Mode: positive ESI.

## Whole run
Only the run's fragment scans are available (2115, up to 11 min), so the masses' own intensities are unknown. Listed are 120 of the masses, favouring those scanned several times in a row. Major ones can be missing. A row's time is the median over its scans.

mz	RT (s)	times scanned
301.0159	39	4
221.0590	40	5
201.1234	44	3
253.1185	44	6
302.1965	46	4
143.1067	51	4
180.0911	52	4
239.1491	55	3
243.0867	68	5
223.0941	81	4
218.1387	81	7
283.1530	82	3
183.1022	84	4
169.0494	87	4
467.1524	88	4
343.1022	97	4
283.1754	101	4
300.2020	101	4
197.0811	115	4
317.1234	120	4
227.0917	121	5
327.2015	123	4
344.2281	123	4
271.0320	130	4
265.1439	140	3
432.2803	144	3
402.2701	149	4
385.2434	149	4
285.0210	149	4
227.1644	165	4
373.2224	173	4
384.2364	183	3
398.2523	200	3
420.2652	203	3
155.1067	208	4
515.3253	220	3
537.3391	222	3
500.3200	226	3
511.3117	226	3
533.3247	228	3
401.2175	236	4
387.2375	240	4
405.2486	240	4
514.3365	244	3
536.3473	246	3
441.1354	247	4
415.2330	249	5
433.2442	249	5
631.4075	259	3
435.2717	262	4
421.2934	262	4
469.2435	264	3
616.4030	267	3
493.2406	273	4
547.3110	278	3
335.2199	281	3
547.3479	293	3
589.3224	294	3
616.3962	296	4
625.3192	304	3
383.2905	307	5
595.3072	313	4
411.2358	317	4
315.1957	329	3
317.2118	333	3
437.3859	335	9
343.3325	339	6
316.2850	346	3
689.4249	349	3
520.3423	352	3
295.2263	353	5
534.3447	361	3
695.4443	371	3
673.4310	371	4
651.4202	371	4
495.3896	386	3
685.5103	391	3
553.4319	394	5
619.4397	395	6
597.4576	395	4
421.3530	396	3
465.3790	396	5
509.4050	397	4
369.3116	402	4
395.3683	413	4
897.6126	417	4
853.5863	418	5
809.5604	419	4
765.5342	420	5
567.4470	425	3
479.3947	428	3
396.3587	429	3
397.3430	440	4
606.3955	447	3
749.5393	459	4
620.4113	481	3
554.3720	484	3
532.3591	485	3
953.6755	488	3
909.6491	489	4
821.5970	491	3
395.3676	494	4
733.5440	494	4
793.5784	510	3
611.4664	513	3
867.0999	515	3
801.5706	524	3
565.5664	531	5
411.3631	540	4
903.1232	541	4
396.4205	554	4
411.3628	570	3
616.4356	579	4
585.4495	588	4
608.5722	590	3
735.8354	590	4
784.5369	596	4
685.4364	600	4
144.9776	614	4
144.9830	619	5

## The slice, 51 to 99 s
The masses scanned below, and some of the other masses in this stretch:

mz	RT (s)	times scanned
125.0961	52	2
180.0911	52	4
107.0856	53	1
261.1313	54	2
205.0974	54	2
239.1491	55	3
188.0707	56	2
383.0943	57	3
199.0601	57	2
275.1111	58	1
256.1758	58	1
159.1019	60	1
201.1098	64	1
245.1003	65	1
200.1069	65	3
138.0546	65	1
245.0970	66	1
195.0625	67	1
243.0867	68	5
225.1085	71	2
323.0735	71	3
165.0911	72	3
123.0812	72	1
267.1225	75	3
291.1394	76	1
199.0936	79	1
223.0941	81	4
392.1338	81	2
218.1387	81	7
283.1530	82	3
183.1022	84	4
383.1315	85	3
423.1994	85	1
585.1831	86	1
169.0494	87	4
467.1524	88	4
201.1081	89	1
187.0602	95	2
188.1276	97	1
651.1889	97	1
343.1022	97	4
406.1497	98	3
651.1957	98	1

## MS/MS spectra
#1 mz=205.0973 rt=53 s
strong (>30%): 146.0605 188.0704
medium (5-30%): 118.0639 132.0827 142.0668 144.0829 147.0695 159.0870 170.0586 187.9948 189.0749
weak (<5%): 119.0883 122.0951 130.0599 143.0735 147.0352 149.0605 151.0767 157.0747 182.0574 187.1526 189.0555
Likely Tryptophan, NC(Cc1c[nH]c2ccccc12)C(=O)O (C11H12N2O2, [M+H]+). This scan alone may not settle the call.
Fragment ions: 188.0704: C11H10NO2+ (NH3 lost); 146.0605: C9H8NO+ (C2H5NO lost)
Structure candidates for C11H12N2O2 [M+H]+, most likely first: 0.87 Tryptophan, NC(Cc1c[nH]c2ccccc12)C(=O)O; 0.13 something else

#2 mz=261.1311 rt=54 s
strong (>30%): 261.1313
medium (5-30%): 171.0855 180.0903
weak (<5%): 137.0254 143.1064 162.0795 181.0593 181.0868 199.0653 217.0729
Ion formula C10H22NaO6+; adduct and structure open. Another ion of the same compound would help confirm this.

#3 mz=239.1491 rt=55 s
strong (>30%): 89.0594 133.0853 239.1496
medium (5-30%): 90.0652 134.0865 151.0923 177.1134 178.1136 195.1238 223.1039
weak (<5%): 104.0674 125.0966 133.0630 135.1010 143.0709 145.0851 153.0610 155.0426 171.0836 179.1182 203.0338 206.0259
Tentatively pentaethylene glycol, OCCOCCOCCOCCOCCO or a related isomer (C10H22O6, [M+H]+). This scan alone may not settle the call.
Fragment ions: 239.1496: precursor; 89.0594: C4H9O2+
Structure candidates for C10H22O6 [M+H]+, most likely first: 0.39 pentaethylene glycol, OCCOCCOCCOCCOCCO; 0.03 2-[2-[1-[2-(2-hydroxyethoxy)ethoxy]ethoxy]ethoxy]ethanol, CC(OCCOCCO)OCCOCCO; 0.03 4-[2-[2-(2-hydroxyethoxy)ethoxy]ethoxy]butane-1,3-diol, OCCOCCOCCOCC(O)CCO; 0.55 something else

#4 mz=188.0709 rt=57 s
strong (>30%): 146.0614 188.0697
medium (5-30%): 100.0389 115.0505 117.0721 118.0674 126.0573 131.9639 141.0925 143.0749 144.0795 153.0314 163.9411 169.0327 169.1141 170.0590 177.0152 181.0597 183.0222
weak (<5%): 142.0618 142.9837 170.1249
Comes out with scan 1, and the two masses fit one molecule, C11H12N2O2, as [M+H]+ there and [M+H-NH3]+ here. The ion is then C11H10NO2+.

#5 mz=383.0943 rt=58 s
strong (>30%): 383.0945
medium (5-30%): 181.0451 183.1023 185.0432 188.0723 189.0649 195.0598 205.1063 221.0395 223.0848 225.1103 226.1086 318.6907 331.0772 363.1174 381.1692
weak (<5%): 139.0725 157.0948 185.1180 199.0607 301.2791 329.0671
Best ion formula, uncertain: C15H20NaO10+. Another ion of the same compound would help confirm this.

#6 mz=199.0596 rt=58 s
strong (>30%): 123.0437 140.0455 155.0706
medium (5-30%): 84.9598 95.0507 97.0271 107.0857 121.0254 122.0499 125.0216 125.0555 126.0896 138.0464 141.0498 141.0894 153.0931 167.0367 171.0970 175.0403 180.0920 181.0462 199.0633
Best ion formula, uncertain: C9H11O5+.

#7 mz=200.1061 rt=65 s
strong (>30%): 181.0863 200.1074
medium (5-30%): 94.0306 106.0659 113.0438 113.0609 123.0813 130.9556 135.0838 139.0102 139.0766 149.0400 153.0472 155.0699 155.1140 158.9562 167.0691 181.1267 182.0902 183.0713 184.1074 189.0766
No confident formula. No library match.

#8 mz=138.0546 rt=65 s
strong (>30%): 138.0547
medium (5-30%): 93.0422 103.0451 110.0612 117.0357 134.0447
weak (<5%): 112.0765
Best ion formula, uncertain: C7H8NO2+. This scan alone may not settle the call.

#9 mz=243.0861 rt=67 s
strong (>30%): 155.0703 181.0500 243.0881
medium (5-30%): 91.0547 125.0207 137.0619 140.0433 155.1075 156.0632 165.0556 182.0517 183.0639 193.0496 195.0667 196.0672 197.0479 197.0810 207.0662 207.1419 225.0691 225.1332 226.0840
Precursor loses CH2O2 to 197.0810, C2H4O2 to 183.0639. Formula candidates: C11H15O6+ 0.56. Top candidate: [M+H]+ of C11H14O6. Assuming C11H15O6+: fragments: 197.0810 C10H13O4+, 193.0496 C10H9O4+, 181.0500 C9H9O4+, 155.1075 C9H15O2+, 155.0703 C8H11O3+, 91.0547 C7H7+. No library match.

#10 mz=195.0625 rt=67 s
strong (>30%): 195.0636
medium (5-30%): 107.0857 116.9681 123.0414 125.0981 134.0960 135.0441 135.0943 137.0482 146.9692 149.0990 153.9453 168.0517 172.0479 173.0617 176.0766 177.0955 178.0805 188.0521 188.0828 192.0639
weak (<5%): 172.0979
Best ion formula, uncertain: C8H12NaO4+. This scan alone may not settle the call.

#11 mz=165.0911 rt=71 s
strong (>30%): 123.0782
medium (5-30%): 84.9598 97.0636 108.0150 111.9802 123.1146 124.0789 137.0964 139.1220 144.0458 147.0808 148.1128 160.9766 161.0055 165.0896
Ion formula C10H13O2+; adduct and structure open. This scan alone may not settle the call. Much of the strong signal is not assigned to this ion.

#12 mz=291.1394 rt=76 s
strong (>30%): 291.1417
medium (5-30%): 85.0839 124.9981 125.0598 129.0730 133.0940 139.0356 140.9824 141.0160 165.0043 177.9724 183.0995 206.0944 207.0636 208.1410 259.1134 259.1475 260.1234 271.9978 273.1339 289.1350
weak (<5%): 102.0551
Precursor loses CH4O to 259.1134. Fragments with one fitting formula: 125.0598 C7H9O2+, 102.0551 C4H8NO2+. No confident formula. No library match.

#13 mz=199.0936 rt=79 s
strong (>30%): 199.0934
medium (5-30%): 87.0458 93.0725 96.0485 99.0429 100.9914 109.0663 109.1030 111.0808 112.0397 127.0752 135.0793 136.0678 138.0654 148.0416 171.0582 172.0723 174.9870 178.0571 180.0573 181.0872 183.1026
Fragments with one fitting formula: 127.0752 C7H11O2+. No confident formula. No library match.

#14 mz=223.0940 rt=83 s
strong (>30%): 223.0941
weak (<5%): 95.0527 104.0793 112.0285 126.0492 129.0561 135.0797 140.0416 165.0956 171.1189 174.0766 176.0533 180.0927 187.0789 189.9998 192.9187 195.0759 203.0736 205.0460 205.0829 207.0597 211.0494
Best ion formula, uncertain: C10H16NaO4+.

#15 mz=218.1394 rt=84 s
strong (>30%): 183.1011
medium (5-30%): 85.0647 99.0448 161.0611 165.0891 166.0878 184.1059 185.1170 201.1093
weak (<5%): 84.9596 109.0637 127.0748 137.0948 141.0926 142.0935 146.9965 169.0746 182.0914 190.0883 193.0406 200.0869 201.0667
Likely formula C10H16O4 ([M+NH4]+, ion C10H20NO4+). This scan alone may not settle the call.
Fragment ions: 183.1011: C10H15O3+ (H2O + NH3 lost); 99.0448: C5H7O2+; 85.0647: C5H9O+
Structure candidates for C10H16O4 [M+NH4]+, most likely first: 0.05 6,9-dioxo-decanoic acid, CC(=O)CCC(=O)CCCCC(=O)O; 0.03 2-[1-(carboxymethyl)cyclohexyl]acetic acid, O=C(O)CC1(CC(=O)O)CCCCC1; 0.03 CC12CCC3(C)C(C)(OOC3(C)O1)O2; 0.89 something else

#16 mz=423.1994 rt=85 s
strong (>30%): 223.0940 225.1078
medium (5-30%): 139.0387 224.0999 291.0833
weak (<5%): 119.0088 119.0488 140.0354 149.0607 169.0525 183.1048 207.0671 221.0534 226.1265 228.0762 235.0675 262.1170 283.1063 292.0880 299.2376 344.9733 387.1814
Comes out with scan 15, and together they fit one molecule, C10H16O4, as [M+NH4]+ there and [2M+Na]+ here. The ion is then C20H32NaO8+.
Fragment ions: 291.0833: C13H16NaO6+; 223.0940: C10H16NaO4+; 139.0387: C7H7O3+

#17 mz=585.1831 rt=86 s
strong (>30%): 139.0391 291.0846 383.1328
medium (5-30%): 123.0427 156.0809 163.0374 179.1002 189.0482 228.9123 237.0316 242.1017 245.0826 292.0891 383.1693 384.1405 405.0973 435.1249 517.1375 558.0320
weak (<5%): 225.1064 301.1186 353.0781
Fragments with one fitting formula: 156.0809 C11H10N+, 139.0391 C7H7O3+. No confident formula. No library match.

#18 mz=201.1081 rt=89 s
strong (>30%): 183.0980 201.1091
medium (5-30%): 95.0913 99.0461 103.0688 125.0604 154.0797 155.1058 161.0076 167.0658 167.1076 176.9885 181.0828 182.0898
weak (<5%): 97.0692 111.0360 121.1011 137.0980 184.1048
Precursor loses H2O to 183.0980. No confident formula. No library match.

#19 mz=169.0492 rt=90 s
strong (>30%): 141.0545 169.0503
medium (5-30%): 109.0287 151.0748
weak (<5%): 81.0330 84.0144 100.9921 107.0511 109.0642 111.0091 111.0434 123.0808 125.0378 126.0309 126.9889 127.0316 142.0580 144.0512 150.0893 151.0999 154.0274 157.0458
Likely formula C8H8O4 ([M+H]+, ion C8H9O4+).
Fragment ions: 169.0503: precursor; 141.0545: C7H9O3+ (CO lost); 111.0434: C6H7O2+ (C2H2O2 lost); 109.0287: C6H5O2+ (C2H4O2 lost); 81.0330: C5H5O+ (C3H4O3 lost)

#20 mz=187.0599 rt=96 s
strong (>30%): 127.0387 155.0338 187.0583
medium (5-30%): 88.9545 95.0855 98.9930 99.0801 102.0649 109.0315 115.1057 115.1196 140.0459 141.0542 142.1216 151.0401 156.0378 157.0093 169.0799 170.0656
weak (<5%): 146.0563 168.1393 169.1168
Likely formula C8H10O5 ([M+H]+, ion C8H11O5+).
Fragment ions: 187.0583: precursor; 155.0338: C7H7O4+ (CH4O lost); 141.0542: C7H9O3+ (CH2O2 lost); 140.0459: C7H8O3+•; 127.0387: C6H7O3+ (C2H4O2 lost); 99.0801: C6H11O+ (C2O4 lost)

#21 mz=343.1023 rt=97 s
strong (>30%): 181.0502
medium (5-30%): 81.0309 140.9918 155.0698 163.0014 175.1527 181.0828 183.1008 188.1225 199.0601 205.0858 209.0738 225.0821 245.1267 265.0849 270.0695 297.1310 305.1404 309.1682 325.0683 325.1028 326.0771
Best ion formula, uncertain: C15H19O9+.
Fragment ions: 205.0858: C12H13O3+; 199.0601: C9H11O5+; 183.1008: C10H15O3+; 181.0502: C9H9O4+; 155.0698: C8H11O3+

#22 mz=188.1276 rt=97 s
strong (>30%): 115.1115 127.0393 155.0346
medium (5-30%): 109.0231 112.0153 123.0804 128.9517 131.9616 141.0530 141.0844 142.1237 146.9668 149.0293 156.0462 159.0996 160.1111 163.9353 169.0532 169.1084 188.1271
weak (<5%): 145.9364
Ion formula C9H18NO3+; adduct and structure open. This scan alone may not settle the call. Much of the strong signal is not assigned to this ion.

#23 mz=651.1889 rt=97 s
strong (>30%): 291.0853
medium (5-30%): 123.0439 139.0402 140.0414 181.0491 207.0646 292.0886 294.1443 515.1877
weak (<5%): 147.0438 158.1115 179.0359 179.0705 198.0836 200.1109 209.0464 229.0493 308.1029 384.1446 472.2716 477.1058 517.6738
Best ion formula, uncertain: C28H36NaO16+.
Fragment ions: 515.1877: C25H32NaO10+; 291.0853: C15H15O6+; 229.0493: C13H9O4+; 207.0646: C11H11O4+; 181.0491: C9H9O4+; 179.0705: C10H11O3+; 147.0438: C9H7O2+; 123.0439: C7H7O2+

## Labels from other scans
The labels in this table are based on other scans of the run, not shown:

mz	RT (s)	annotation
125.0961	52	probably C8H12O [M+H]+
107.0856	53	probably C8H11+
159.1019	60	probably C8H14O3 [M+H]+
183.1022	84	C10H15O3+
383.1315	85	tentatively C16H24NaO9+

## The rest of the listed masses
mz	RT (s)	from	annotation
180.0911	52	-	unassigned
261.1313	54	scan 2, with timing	probably [M+Na]+ of the molecule that gives 239.1491 (tentatively pentaethylene glycol or an isomer), usually a lab contaminant
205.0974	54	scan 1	likely Tryptophan, C11H12N2O2 [M+H]+
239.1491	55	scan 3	tentatively pentaethylene glycol or an isomer, C10H22O6 [M+H]+, usually a lab contaminant
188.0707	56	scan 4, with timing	probably [M+H-NH3]+ of the molecule that gives 205.0974 (likely Tryptophan)
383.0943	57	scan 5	tentatively C15H20NaO10+
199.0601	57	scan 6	tentatively C9H11O5+
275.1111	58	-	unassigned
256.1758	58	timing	probably [M+NH4]+ of the molecule that gives 239.1491 (tentatively pentaethylene glycol or an isomer), usually a lab contaminant
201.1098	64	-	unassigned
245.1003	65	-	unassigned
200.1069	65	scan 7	unassigned
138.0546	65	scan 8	tentatively C7H8NO2+
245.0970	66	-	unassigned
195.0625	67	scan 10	tentatively C8H12NaO4+
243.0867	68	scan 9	unassigned
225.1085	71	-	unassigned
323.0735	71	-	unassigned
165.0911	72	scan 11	probably C10H13O2+ (the spectrum may be mixed)
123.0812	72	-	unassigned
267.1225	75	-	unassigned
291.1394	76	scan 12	unassigned
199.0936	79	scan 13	unassigned
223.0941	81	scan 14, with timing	probably [M+Na]+ of the molecule that gives 218.1387 (C10H16O4)
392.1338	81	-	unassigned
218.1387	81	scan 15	probably C10H16O4 [M+NH4]+
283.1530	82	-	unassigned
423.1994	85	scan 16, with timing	probably [2M+Na]+ of the molecule that gives 218.1387 (C10H16O4)
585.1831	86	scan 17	unassigned
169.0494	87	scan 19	probably C8H8O4 [M+H]+
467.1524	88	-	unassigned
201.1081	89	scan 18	unassigned
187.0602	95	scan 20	probably C8H10O5 [M+H]+
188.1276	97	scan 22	probably C9H18NO3+ (the spectrum may be mixed)
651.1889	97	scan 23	tentatively C28H36NaO16+
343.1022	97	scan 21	tentatively C15H19O9+
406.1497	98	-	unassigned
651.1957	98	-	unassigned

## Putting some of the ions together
- At 54 s, 2 masses probably come from one molecule, likely Tryptophan (C11H12N2O2): 205.0974 [M+H]+ and 188.0707 [M+H-NH3]+.
- At 55 s, 3 masses probably come from one molecule, tentatively pentaethylene glycol or an isomer (C10H22O6), usually a lab contaminant: 239.1491 [M+H]+, 261.1313 [M+Na]+ and 256.1758 [M+NH4]+.
- At 81 s, 3 masses probably come from one molecule, C10H16O4: 218.1387 [M+NH4]+, 223.0941 [M+Na]+ and 423.1994 [2M+Na]+.